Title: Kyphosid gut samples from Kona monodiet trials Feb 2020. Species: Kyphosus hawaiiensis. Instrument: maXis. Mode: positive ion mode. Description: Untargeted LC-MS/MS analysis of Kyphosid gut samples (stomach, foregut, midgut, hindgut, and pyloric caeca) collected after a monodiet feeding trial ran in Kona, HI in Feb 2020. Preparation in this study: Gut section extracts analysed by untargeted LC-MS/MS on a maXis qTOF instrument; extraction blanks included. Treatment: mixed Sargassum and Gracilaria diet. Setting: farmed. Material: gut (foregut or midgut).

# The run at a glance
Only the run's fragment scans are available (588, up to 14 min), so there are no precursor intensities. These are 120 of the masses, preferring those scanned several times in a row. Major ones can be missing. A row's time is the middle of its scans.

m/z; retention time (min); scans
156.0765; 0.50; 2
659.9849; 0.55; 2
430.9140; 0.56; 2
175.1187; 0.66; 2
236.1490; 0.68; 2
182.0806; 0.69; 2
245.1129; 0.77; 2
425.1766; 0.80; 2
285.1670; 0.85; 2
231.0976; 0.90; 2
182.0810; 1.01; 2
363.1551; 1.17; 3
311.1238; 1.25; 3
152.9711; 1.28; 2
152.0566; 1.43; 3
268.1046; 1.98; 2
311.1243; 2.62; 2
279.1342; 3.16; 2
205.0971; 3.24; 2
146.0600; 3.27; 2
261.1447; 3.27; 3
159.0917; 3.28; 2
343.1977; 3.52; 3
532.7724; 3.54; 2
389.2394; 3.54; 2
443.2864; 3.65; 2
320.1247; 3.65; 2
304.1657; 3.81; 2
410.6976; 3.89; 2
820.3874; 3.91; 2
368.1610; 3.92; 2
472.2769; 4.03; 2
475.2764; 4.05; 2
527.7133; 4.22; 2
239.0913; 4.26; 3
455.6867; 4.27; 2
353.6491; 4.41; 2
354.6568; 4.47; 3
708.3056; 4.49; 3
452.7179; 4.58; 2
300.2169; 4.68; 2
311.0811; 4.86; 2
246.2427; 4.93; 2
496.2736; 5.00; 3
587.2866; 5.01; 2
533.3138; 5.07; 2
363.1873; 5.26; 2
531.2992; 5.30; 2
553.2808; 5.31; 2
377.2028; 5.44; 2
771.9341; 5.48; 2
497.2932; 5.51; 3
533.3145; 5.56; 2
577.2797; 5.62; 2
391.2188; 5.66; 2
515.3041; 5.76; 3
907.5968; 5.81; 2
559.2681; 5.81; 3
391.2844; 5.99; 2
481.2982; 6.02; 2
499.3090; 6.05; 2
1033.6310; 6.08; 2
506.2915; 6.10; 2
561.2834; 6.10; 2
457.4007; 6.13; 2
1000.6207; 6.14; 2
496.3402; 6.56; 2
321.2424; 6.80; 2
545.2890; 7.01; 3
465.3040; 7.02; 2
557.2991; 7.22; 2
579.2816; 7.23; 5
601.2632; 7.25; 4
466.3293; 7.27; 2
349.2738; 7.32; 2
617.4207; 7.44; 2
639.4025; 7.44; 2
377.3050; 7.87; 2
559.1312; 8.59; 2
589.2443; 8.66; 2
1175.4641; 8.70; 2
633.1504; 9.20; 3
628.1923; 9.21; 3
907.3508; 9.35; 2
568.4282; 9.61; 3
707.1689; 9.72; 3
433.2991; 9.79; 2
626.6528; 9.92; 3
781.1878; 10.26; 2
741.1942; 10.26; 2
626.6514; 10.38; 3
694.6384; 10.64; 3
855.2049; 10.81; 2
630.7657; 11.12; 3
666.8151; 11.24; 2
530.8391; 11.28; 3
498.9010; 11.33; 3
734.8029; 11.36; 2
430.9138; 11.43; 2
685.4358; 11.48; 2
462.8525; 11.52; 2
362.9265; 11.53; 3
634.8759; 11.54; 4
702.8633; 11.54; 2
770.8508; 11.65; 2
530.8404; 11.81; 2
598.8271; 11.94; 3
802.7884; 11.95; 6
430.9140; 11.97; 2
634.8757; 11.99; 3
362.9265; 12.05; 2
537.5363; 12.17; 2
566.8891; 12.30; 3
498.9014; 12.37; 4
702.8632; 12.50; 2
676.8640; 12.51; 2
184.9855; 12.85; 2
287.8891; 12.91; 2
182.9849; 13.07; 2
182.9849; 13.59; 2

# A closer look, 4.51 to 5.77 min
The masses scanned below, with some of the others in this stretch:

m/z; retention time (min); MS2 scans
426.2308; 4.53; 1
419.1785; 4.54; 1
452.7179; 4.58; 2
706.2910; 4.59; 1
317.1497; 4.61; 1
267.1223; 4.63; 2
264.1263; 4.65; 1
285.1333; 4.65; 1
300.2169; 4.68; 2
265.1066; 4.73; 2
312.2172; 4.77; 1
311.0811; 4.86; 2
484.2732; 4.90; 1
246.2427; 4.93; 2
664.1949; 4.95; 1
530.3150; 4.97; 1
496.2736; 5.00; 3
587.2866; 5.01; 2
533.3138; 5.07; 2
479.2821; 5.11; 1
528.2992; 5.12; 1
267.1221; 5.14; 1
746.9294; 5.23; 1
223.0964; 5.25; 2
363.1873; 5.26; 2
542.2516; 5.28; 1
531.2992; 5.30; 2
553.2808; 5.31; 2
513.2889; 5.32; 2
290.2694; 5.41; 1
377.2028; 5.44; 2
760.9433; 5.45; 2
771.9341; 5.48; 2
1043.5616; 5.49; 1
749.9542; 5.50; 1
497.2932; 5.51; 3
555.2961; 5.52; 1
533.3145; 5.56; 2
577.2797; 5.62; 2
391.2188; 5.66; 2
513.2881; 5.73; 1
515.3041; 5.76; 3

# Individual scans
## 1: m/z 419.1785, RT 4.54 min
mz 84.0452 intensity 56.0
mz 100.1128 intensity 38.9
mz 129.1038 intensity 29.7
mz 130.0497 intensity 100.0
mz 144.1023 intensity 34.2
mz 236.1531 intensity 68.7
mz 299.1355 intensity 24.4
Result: By mass alone: 144.1023 C7H14NO2+, 130.0497 C5H8NO3+. Formula: undetermined. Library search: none.

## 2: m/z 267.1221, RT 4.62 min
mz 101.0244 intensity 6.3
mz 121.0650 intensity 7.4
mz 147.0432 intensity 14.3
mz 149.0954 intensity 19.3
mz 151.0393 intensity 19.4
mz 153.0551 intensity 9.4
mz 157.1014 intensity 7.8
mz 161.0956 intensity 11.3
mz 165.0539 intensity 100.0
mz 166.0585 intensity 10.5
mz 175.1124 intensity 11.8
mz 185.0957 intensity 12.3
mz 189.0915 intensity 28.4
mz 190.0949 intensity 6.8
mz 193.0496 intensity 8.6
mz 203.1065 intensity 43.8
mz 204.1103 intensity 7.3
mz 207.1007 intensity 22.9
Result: Ion formula C14H19O5+; adduct and structure open. (p = 0.98).
Annotated peaks:
207.1007 C12H15O3+
203.1065 C13H15O2+
193.0496 C10H9O4+
189.0915 C12H13O2+
185.0957 C13H13O+
175.1124 C12H15O+
165.0539 C9H9O3+
161.0956 C11H13O+
157.1014 C12H13+
153.0551 C8H9O3+
151.0393 C8H7O3+
149.0954 C10H13O+
147.0432 C9H7O2+
121.0650 C8H9O+

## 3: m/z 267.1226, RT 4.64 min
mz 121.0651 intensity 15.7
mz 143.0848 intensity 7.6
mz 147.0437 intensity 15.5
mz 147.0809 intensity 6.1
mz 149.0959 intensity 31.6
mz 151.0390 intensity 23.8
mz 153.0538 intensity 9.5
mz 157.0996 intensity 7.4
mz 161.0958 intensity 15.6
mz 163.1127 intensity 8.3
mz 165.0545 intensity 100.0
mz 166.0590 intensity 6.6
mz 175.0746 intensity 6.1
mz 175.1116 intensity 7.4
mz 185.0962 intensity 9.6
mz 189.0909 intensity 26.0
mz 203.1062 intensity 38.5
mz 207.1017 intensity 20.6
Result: Ion formula C14H19O5+; adduct and structure open. (p = 0.98).
Annotated peaks:
207.1017 C12H15O3+
203.1062 C13H15O2+
189.0909 C12H13O2+
185.0962 C13H13O+
175.1116 C12H15O+
175.0746 C11H11O2+
165.0545 C9H9O3+
163.1127 C11H15O+
161.0958 C11H13O+
153.0538 C8H9O3+
151.0390 C8H7O3+
149.0959 C10H13O+
147.0809 C10H11O+
147.0437 C9H7O2+
143.0848 C11H11+
121.0651 C8H9O+

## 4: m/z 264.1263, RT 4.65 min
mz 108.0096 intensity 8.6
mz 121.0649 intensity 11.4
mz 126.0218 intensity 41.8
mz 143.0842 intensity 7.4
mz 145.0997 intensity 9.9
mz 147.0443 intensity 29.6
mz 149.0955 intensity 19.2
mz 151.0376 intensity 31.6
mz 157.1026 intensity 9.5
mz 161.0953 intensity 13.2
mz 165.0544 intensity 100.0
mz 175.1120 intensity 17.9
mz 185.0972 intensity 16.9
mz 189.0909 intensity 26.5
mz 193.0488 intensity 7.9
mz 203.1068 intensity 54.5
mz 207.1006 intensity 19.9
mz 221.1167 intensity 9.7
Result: Formula: undetermined. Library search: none.

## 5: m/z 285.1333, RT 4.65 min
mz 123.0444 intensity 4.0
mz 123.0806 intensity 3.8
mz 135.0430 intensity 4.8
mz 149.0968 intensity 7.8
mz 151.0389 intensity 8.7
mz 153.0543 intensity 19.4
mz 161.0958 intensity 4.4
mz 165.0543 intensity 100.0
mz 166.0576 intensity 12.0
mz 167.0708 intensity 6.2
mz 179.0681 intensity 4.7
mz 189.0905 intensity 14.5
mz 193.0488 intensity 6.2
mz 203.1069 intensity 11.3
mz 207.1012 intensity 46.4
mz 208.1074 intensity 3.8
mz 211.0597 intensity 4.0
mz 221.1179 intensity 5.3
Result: [M+H]+ of C14H20O6; best candidate, uncertain: Cc1c(CCCC(C)O)oc(CCC(=O)O)c1C(=O)O. (p = 0.57).
Annotated peaks:
221.1179 C13H17O3+
211.0597 C10H11O5+
207.1012 C12H15O3+
203.1069 C13H15O2+
189.0905 C12H13O2+
167.0708 C9H11O3+
165.0543 C9H9O3+
161.0958 C11H13O+
153.0543 C8H9O3+
151.0389 C8H7O3+
149.0968 C10H13O+
123.0444 C7H7O2+
Ranked candidates for C14H20O6 [M+H]+:
Cc1c(CCCC(C)O)oc(CCC(=O)O)c1C(=O)O, p=0.57
other, p=0.43

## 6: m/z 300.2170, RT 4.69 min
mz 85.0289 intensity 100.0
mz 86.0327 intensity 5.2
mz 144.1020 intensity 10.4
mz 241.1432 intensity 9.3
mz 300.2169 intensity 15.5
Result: CAR 9:1, C16H29NO4, [M+H]+; acylcarnitine by its class-specific fragments.
Annotated peaks:
300.2169 precursor
241.1432 C13H21O4+
144.1020 C7H14NO2+
85.0289 C4H5O2+

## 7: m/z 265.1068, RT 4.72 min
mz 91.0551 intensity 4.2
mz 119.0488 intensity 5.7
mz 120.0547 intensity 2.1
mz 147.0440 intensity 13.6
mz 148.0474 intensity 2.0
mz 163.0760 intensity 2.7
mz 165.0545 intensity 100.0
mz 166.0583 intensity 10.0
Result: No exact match. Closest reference: ethyl 2-(2-acetyl-3,5-dihydroxyphenyl)acetate, CCOC(=O)Cc1cc(O)cc(O)c1C(C)=O ([M+H]+ 239.0914), shifted by +26.0157 (+C2H2). Ion C14H17O5+, neutral C14H16O5. The formula is firmer than the structure.
Annotated peaks:
165.0545 C9H9O3+
163.0760 C10H11O2+
147.0440 C9H7O2+
119.0488 C8H7O+
91.0551 C7H7+

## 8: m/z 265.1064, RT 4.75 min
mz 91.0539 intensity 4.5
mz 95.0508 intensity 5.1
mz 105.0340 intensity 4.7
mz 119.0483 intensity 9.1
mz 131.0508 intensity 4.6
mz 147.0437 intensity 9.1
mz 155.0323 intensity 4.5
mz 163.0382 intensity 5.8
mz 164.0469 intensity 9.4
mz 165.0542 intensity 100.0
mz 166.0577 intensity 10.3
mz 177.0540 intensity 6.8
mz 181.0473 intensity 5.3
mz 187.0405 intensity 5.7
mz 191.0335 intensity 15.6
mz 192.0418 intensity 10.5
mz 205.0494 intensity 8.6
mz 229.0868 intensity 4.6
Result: Ion C14H17O5+, likely [M+H]+ of C14H16O5; structure open. (p = 0.75).
Annotated peaks:
229.0868 C14H13O3+
205.0494 C11H9O4+
192.0418 C10H8O4+•
191.0335 C10H7O4+
177.0540 C10H9O3+
165.0542 C9H9O3+
163.0382 C9H7O3+
147.0437 C9H7O2+
119.0483 C8H7O+
105.0340 C7H5O+
91.0539 C7H7+

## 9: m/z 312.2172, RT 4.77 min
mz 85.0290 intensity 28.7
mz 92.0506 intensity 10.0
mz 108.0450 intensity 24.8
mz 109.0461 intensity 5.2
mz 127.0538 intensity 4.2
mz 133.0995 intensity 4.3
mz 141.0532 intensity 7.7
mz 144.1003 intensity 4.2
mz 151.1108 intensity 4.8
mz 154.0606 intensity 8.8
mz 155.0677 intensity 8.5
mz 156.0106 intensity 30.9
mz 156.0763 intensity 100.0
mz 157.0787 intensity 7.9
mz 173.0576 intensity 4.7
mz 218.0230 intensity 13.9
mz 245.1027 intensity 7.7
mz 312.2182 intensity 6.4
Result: Formula: undetermined. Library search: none.

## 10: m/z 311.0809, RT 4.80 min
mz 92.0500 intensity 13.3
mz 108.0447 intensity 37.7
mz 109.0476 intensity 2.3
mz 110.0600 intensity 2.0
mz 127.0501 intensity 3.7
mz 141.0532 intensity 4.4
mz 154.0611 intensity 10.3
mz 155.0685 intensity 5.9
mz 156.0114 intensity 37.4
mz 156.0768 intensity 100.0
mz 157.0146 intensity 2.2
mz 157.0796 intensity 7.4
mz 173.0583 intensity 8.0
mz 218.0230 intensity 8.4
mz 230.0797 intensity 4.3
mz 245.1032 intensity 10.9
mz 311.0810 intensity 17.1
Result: Likely Sulfadimethoxine, COc1cc(NS(=O)(=O)c2ccc(N)cc2)nc(OC)n1 (C12H14N4O4S, [M+H]+). (p = 0.79). Class: Benzene and substituted derivatives.
Annotated peaks:
311.0810 precursor
245.1032 C12H13N4O2+
218.0230 C6H8N3O4S+ (*S(=O)(=O)Nc1cc(OC)nc(OC)n1)
156.0768 C6H10N3O2+ (*Nc1cc(OC)nc(OC)n1)
156.0114 C6H6NO2S+ (*S(=O)(=O)c1ccc(N)cc1)
154.0611 C6H8N3O2+ (*Nc1cc(OC)nc(OC)n1)
108.0447 C6H6NO+
92.0500 C6H6N+ (*c1ccc(N)cc1)
Ranked candidates for C12H14N4O4S [M+H]+:
Sulfadimethoxine, COc1cc(NS(=O)(=O)c2ccc(N)cc2)nc(OC)n1, p=0.79
sulphamoprine, COc1cc(OC)nc(NS(=O)(=O)c2ccc(N)cc2)n1, p=0.09
Sulfadoxine, COc1ncnc(NS(=O)(=O)c2ccc(N)cc2)c1OC, p=0.05
other, p=0.07

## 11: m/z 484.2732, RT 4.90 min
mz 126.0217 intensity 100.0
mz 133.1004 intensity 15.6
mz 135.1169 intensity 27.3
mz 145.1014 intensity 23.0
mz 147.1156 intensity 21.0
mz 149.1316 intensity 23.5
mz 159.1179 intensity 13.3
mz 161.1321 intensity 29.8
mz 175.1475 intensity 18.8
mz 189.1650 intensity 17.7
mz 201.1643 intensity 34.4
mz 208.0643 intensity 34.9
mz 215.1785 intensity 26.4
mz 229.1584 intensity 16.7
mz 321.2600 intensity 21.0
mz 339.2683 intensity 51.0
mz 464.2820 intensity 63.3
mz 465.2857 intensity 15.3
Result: Tentative composition C25H42NO6S+. (p = 0.88). Class: Steroids and steroid derivatives.
Annotated peaks:
339.2683 C24H35O+
321.2600 C21H37S+
229.1584 C16H21O+
215.1785 C16H23+
208.0643 C7H14NO4S+
201.1643 C15H21+
175.1475 C13H19+
161.1321 C12H17+
149.1316 C11H17+
145.1014 C11H13+
135.1169 C10H15+
133.1004 C10H13+
126.0217 C2H8NO3S+
Ranked candidates for C25H41NO6S [M+H]+:
CC(CC(=O)NCCS(=O)(=O)O)C1CCC2C3C(O)CC4CC(=O)CCC4(C)C3CCC12C (in silico), p=0.07
CC12CCC3C(C(O)CC4CC(=O)CCC43C)C1CCC2CCCC(=O)NCCS(=O)(=O)O, p=0.06
other, p=0.87

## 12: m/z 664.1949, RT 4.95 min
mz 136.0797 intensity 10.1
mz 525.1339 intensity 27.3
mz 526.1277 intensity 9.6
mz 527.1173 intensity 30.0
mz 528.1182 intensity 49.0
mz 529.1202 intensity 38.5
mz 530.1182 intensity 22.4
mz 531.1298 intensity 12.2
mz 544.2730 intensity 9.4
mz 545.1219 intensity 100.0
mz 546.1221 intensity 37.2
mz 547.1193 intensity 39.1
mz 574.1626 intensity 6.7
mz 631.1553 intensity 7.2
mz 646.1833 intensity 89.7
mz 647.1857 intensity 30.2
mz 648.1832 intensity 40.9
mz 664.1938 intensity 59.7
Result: Formula only (level 4): C30H36BrF2N5O5, [M+H]+.
Annotated peaks:
664.1938 precursor
646.1833 C30H35BrF2N5O4+
547.1193 C28H24BrF2N5+•
544.2730 C28H36F2N5O4+
529.1202 C25H28BrN3O5+•
527.1173 C26H28BrN2O5+
525.1339 C28H28BrF2N2O+

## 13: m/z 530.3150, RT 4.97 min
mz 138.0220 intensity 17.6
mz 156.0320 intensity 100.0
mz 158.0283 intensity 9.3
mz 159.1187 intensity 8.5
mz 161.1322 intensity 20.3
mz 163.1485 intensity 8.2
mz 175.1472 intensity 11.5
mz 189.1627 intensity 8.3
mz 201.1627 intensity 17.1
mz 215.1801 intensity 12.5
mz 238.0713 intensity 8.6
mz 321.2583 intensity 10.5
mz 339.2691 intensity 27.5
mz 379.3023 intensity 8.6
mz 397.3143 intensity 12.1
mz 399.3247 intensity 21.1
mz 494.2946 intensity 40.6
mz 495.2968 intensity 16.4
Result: Ion C27H48NO7S+, likely [M+H]+ of C27H47NO7S; structure open. (p = 0.95). Class: Steroids and steroid derivatives.
Annotated peaks:
494.2946 C27H44NO5S+
397.3143 C24H45O2S+
379.3023 C24H43OS+
339.2691 C24H35O+
321.2583 C24H33+
238.0713 C11H12NO5+
215.1801 C16H23+
175.1472 C13H19+
163.1485 C12H19+
161.1322 C12H17+
156.0320 C3H10NO4S+
138.0220 C3H8NO3S+
Ranked candidates for C27H47NO7S [M+H]+:
CC(CCC(=O)NC(CO)CS(=O)(=O)O)C1CCC2C3CCC4CC(O)CCC4(C)C3CC(O)C12C, p=0.13
CC(CCC(=O)NC(CO)CS(=O)(=O)O)C1CCC2C3C(O)CC4CC(O)CCC4(C)C3CCC12C (in silico), p=0.10
CC(CCC(=O)NCC(O)CS(=O)(=O)O)C1CCC2C3C(O)CC4CC(O)CCC4(C)C3CCC12C (in silico), p=0.04
other, p=0.73

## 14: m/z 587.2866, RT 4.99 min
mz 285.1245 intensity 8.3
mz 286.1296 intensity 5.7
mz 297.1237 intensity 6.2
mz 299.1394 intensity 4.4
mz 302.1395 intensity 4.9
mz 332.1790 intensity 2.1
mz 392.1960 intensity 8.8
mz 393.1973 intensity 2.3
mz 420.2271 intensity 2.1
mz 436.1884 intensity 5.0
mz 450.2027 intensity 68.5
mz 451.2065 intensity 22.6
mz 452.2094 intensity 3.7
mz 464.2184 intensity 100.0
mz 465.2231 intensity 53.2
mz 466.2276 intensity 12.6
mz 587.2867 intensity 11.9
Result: Ion C33H39N4O6+, likely [M+H]+ of C33H38N4O6; structure open. (p = 0.99). Class: Tetrapyrroles and derivatives.
Annotated peaks:
587.2867 precursor
464.2184 C26H30N3O5+
450.2027 C25H28N3O5+
392.1960 C23H26N3O3+
302.1395 C17H20NO4+
299.1394 C17H19N2O3+
297.1237 C17H17N2O3+

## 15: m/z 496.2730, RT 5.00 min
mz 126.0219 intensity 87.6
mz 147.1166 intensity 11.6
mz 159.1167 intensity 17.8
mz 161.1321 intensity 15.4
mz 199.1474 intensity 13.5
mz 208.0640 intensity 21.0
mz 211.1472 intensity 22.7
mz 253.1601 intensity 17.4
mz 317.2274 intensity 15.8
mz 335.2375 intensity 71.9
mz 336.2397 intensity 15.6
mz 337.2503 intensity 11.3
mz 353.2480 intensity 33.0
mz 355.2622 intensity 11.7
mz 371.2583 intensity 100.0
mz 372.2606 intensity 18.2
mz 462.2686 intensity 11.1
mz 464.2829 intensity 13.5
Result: Tentative composition C26H42NO6S+. (p = 0.90). Class: Steroids and steroid derivatives.
Annotated peaks:
371.2583 C24H35O3+
355.2622 C24H35O2+
353.2480 C24H33O2+
335.2375 C24H31O+
317.2274 C24H29+
211.1472 C16H19+
208.0640 C7H14NO4S+
199.1474 C15H19+
161.1321 C12H17+
159.1167 C12H15+
147.1166 C11H15+
126.0219 C2H8NO3S+

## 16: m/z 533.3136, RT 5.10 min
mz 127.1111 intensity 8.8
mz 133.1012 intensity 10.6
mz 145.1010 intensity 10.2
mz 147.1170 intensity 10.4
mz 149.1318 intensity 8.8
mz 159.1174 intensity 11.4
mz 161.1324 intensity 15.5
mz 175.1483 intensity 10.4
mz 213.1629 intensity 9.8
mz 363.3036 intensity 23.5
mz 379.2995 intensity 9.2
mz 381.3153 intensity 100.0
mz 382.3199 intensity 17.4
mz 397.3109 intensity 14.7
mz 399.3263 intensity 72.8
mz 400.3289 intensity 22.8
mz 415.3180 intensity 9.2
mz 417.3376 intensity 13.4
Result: Tentative composition C27H49O8S+. A better scan would help confirm this.

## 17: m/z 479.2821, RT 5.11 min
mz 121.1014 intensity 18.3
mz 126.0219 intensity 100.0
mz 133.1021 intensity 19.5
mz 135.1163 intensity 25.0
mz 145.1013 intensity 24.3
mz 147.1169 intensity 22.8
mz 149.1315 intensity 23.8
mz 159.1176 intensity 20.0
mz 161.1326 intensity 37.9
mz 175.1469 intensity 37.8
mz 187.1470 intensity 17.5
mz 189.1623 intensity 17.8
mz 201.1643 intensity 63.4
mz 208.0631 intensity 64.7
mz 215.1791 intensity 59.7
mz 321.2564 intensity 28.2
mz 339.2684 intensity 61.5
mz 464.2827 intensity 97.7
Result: By mass alone: 161.1326 C12H17+, 147.1169 C11H15+, 145.1013 C11H13+, 135.1163 C10H15+, 121.1014 C9H13+. Formula: undetermined. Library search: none.

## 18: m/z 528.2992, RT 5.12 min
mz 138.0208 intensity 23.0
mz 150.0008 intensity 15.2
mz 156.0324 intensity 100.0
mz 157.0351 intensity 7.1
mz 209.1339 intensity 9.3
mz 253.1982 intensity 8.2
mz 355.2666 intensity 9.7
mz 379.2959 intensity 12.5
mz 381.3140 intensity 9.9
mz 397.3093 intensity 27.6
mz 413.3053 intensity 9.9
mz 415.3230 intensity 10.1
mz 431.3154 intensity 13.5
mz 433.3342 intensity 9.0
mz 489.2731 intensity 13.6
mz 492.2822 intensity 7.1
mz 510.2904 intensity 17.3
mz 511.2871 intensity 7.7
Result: Ion formula C27H46NO7S+; adduct and structure open. (p = 0.92). Class: Steroids and steroid derivatives.
Annotated peaks:
431.3154 C27H43O4+
355.2666 C21H39O2S+
253.1982 C16H29S+
156.0324 C3H10NO4S+
150.0008 C7H4NOS+

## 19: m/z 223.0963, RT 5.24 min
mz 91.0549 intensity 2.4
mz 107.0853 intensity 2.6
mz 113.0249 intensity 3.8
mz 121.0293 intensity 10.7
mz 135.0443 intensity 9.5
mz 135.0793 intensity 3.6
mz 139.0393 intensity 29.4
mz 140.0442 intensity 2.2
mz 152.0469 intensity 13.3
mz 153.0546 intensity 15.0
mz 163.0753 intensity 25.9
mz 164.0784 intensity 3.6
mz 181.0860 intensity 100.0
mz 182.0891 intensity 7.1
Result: Ion formula C12H15O4+; adduct and structure open. (p = 1.00). Class: Fatty Acyls.
Annotated peaks:
181.0860 C10H13O3+
163.0753 C10H11O2+
153.0546 C8H9O3+
152.0469 C8H8O3+•
139.0393 C7H7O3+
135.0443 C8H7O2+
121.0293 C7H5O2+

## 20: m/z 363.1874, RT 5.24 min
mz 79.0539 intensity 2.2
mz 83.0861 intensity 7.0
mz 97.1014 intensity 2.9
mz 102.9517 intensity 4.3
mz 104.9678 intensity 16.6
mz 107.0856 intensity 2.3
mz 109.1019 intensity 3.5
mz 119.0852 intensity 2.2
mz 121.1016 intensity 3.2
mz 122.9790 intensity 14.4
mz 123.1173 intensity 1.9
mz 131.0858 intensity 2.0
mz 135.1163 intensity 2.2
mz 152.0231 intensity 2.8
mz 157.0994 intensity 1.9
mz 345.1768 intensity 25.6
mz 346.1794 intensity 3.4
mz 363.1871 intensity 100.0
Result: Losses from the precursor: H2O to 345.1768. By mass alone: 131.0858 C10H11+, 123.1173 C9H15+, 121.1016 C9H13+, 119.0852 C9H11+, 107.0856 C8H11+, 97.1014 C7H13+, 79.0539 C6H7+. Formula: undetermined. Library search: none.

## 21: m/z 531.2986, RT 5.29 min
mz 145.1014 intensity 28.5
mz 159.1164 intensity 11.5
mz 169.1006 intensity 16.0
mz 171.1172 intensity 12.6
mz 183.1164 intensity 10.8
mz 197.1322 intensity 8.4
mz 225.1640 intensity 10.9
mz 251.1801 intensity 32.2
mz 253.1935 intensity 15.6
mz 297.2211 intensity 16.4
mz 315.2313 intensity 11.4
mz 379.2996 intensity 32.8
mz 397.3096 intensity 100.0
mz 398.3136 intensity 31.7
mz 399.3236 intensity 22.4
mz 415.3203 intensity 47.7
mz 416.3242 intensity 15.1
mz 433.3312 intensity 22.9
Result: Ion formula C27H47O8S+; adduct and structure open.

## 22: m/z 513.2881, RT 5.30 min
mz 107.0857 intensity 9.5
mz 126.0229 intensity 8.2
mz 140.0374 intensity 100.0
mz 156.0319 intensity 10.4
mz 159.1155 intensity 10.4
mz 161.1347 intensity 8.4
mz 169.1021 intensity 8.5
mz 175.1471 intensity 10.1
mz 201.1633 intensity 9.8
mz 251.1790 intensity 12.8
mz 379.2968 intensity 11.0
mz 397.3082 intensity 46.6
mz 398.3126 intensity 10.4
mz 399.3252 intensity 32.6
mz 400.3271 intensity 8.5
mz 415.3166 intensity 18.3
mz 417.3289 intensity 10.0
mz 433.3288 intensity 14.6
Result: Ion formula C27H45O7S+; adduct and structure open. Another ion of the same compound would help confirm this. Some main peaks are unassigned, so the spectrum may be mixed.

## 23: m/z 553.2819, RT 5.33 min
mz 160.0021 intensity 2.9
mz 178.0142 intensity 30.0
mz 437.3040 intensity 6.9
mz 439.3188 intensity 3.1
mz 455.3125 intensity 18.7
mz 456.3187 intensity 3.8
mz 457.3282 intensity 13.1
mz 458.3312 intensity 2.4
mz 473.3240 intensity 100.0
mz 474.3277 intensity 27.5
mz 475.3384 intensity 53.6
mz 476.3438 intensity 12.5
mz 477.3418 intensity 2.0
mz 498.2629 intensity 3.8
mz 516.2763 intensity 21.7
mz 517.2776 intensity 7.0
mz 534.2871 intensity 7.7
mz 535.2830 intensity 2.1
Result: Ion C27H46NaO8S+, likely [M+Na]+ of C27H46O8S; structure open. (p = 0.88). Class: Steroids and steroid derivatives. A better scan would help confirm this.
Annotated peaks:
516.2763 C26H44O8S+•
473.3240 C27H46NaO5+
457.3282 C27H46NaO4+
455.3125 C27H44NaO4+

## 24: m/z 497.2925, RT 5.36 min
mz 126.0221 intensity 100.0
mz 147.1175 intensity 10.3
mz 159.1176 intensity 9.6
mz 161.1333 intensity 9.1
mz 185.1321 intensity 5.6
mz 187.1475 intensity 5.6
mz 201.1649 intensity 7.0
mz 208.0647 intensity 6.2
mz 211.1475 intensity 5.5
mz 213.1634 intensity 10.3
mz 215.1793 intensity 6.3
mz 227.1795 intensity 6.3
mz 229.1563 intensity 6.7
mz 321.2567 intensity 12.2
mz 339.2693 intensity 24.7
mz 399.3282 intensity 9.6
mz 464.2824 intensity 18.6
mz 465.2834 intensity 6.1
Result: Tentative composition C27H45O6S+. A better scan would help confirm this. Some main peaks are unassigned, so the spectrum may be mixed.

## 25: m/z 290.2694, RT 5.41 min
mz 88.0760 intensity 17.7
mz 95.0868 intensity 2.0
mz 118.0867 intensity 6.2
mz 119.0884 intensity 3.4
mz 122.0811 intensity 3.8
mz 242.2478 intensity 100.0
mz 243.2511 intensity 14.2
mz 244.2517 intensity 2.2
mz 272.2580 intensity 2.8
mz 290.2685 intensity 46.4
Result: Ion C16H36NO3+, likely [M+H]+ of C16H35NO3; structure open. (p = 0.81). Class: Organonitrogen compounds.
Annotated peaks:
290.2685 precursor
242.2478 C15H32NO+
118.0867 C5H12NO2+
88.0760 C4H10NO+
Ranked candidates for C16H35NO3 [M+H]+:
N,N-bis(2-hydroxyethyl)dodecan-1-amine oxide, CCCCCCCCCCCC[N+]([O-])(CCO)CCO, p=0.46
other, p=0.54

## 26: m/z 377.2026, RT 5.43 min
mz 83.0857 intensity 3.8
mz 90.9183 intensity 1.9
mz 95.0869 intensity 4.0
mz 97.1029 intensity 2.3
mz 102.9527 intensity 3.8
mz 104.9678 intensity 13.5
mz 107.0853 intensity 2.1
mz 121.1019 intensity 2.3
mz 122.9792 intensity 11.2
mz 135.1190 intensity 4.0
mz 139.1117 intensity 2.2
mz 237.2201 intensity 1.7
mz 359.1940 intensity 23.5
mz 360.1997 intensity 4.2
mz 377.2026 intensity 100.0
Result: By mass alone: 139.1117 C9H15O+, 107.0853 C8H11+, 83.0857 C6H11+. Formula: undetermined. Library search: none.

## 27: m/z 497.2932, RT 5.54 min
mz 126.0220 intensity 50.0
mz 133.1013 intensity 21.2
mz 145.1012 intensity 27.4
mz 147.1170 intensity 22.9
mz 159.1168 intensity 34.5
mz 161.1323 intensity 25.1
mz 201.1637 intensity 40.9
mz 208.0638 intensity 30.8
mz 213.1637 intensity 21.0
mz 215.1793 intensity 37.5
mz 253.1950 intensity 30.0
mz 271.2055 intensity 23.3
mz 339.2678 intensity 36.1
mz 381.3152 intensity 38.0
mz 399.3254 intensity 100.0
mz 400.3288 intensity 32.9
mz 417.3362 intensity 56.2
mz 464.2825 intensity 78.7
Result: [M+H-2H2O]+ of C27H48O8S: 5b-Cyprinol sulfate, CC(CCCC(CO)COS(=O)(=O)O)C1CCC2C3C(O)CC4CC(O)CCC4(C)C3CC(O)C12C, or an isomer much like it. (p = 0.95). Class: Steroids and steroid derivatives.
Annotated peaks:
417.3362 C27H45O3+
399.3254 C27H43O2+
339.2678 C24H35O+
271.2055 C19H27O+
253.1950 C19H25+
215.1793 C16H23+
213.1637 C16H21+
201.1637 C15H21+
161.1323 C12H17+
159.1168 C12H15+
147.1170 C11H15+
145.1012 C11H13+
133.1013 C10H13+
Ranked candidates for C27H48O8S [M+H-2H2O]+:
5b-Cyprinol sulfate, CC(CCCC(CO)COS(=O)(=O)O)C1CCC2C3C(O)CC4CC(O)CCC4(C)C3CC(O)C12C, p=0.28
other, p=0.72

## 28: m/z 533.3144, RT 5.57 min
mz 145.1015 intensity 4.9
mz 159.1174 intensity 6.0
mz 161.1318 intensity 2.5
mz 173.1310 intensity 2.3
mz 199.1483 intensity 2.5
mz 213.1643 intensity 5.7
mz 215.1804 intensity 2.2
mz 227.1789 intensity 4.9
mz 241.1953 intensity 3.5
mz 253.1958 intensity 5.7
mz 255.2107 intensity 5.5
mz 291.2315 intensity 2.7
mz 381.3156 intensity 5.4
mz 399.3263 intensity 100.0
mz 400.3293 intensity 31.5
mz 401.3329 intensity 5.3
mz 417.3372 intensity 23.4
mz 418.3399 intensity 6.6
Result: Ion formula C27H49O8S+; adduct and structure open.

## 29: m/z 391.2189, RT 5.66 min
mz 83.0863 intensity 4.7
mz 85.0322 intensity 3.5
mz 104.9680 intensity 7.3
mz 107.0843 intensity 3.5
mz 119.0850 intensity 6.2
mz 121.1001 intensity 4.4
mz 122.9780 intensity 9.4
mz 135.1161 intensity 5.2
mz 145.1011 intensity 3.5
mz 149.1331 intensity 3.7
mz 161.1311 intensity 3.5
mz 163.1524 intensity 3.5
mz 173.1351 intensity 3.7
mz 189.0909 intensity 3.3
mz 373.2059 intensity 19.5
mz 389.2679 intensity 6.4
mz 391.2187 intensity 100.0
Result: By mass alone: 145.1011 C11H13+, 119.0850 C9H11+. Formula: undetermined. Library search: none.

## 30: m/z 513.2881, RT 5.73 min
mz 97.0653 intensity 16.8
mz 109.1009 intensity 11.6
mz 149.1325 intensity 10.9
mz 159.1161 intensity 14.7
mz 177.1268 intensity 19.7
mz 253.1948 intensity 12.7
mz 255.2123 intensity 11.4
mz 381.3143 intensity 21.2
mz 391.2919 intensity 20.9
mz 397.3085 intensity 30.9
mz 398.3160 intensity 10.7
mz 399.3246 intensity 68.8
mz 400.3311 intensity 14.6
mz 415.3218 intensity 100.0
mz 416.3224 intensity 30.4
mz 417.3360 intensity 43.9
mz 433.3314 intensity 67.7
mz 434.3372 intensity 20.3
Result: Ion formula C27H45O7S+; adduct and structure open. (p = 0.94). Class: Steroids and steroid derivatives.
Annotated peaks:
433.3314 C27H45O4+
417.3360 C27H45O3+
415.3218 C27H43O3+
253.1948 C19H25+
177.1268 C12H17O+
159.1161 C12H15+
149.1325 C11H17+
109.1009 C8H13+
97.0653 C6H9O+

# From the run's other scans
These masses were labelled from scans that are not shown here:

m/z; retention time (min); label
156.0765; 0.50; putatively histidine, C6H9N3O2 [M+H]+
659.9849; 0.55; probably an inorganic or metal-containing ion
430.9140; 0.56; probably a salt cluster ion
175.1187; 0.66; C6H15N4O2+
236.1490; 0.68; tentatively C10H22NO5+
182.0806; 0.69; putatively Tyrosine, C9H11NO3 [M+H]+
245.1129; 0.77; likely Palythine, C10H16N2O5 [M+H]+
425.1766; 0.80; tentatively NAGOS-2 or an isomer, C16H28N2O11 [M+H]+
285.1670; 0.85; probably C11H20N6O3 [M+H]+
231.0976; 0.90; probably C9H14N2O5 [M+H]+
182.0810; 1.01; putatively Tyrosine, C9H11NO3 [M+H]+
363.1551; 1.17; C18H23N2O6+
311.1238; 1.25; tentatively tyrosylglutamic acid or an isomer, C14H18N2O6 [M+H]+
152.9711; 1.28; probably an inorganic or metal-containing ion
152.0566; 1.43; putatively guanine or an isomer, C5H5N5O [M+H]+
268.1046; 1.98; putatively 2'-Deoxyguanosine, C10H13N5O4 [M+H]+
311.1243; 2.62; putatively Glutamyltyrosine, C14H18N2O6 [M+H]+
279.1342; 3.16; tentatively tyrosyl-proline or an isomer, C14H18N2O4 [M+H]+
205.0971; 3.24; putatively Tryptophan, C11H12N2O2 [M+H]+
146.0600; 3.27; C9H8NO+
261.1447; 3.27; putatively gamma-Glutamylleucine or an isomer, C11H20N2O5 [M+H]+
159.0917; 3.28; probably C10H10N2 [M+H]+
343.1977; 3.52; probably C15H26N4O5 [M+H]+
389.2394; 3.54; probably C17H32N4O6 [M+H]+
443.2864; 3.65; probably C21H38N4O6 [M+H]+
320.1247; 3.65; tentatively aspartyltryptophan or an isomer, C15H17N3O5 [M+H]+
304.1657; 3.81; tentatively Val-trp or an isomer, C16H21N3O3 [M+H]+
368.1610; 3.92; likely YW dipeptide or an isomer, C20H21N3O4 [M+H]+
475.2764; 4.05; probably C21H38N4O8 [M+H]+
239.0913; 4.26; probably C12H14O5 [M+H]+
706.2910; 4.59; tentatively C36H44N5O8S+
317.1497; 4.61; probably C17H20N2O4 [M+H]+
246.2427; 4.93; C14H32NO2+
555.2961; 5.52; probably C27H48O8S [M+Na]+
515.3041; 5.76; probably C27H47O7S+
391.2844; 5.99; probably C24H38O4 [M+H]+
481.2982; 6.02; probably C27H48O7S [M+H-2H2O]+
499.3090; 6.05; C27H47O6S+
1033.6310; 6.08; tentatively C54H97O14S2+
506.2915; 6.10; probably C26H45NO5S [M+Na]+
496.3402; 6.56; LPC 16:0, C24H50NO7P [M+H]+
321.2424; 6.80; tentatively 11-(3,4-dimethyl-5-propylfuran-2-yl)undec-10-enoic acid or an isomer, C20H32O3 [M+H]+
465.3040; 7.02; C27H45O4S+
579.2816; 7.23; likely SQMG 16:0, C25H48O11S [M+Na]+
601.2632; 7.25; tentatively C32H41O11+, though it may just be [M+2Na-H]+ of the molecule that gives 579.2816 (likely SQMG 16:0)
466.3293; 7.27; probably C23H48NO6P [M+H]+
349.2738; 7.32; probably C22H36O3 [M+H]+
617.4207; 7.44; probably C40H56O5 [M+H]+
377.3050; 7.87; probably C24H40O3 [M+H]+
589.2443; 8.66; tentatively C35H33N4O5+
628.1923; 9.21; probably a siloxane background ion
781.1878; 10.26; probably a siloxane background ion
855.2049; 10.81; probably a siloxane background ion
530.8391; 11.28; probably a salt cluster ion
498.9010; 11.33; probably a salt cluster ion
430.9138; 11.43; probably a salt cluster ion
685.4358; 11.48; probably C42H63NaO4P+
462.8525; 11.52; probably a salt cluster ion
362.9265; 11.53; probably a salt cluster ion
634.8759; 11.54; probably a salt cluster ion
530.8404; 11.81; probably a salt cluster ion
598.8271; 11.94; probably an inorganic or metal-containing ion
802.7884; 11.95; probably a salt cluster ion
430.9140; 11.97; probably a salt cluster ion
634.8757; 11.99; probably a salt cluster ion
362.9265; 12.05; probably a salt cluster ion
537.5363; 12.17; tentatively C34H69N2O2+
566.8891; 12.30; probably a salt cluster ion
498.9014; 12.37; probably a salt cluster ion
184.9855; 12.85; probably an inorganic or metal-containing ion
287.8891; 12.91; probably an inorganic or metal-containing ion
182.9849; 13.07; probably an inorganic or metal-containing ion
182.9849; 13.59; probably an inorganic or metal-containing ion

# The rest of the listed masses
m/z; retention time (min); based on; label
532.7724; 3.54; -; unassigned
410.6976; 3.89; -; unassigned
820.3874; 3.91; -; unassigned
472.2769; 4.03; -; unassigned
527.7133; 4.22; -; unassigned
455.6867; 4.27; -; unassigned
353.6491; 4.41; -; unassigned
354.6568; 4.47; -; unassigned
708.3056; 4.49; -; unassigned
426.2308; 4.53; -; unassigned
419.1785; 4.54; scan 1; unassigned
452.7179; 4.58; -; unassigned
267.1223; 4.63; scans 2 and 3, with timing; probably [M+H-H2O]+ of the molecule that gives 285.1333 (tentatively Cc1c(CCCC(C)O)oc(CCC(=O)O)c1C(=O)O)
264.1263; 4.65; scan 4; unassigned
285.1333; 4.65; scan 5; tentatively Cc1c(CCCC(C)O)oc(CCC(=O)O)c1C(=O)O, C14H20O6 [M+H]+
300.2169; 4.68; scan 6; CAR 9:1, C16H29NO4 [M+H]+
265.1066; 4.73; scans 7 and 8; probably C14H16O5 [M+H]+
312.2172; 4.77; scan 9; unassigned
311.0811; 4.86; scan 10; likely Sulfadimethoxine, C12H14N4O4S [M+H]+, often an added standard
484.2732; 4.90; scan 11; tentatively C25H42NO6S+
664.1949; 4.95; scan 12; probably C30H36BrF2N5O5 [M+H]+
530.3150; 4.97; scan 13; probably C27H47NO7S [M+H]+
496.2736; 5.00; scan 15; tentatively C26H42NO6S+
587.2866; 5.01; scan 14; probably C33H38N4O6 [M+H]+
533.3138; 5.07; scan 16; tentatively C27H49O8S+
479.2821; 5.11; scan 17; unassigned
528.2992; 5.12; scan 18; C27H46NO7S+
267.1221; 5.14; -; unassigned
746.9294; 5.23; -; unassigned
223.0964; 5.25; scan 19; C12H15O4+
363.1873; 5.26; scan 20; unassigned
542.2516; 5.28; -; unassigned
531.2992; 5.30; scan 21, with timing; probably [M+H]+ of the molecule that gives 553.2808 (C27H46O8S)
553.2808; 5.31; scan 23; probably C27H46O8S [M+Na]+
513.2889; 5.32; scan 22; probably C27H45O7S+ (the spectrum may be mixed)
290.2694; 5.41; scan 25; probably C16H35NO3 [M+H]+
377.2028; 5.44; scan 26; unassigned
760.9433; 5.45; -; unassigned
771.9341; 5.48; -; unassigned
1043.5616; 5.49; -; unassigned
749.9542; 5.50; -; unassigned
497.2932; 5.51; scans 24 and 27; 5b-Cyprinol sulfate or an isomer, C27H48O8S [M+H-2H2O]+
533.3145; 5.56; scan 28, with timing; probably [M+H]+ of the molecule that gives 555.2961 (C27H48O8S)
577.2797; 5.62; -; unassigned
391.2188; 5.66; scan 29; unassigned
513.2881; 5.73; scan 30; C27H45O7S+
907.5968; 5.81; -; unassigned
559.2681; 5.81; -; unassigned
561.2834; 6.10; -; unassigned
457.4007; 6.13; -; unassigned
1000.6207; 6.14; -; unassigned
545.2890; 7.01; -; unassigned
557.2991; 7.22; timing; probably [M+H]+ of the molecule that gives 579.2816 (likely SQMG 16:0)
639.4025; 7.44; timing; probably [M+Na]+ of the molecule that gives 617.4207 (C40H56O5)
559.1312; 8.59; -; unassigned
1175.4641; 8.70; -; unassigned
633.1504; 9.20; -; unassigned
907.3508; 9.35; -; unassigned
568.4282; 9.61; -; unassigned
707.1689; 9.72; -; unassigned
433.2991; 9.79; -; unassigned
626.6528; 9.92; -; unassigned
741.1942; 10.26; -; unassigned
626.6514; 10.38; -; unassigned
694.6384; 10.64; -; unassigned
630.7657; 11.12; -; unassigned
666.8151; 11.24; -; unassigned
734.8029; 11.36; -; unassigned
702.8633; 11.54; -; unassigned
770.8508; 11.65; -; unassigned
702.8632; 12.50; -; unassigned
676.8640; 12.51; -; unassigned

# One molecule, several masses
- At 4.65 min, 2 masses probably come from one molecule, tentatively Cc1c(CCCC(C)O)oc(CCC(=O)O)c1C(=O)O (C14H20O6): 285.1333 [M+H]+ and 267.1223 [M+H-H2O]+.
- At 5.31 min, 2 masses probably come from one molecule, C27H46O8S: 553.2808 [M+Na]+ and 531.2992 [M+H]+.
- At 5.52 min, 2 masses probably come from one molecule, C27H48O8S: 555.2961 [M+Na]+ and 533.3145 [M+H]+.
- At 7.23 min, 2 masses probably come from one molecule, likely SQMG 16:0 (C25H48O11S): 579.2816 [M+Na]+ and 557.2991 [M+H]+.
- At 7.44 min, 2 masses probably come from one molecule, C40H56O5: 617.4207 [M+H]+ and 639.4025 [M+Na]+.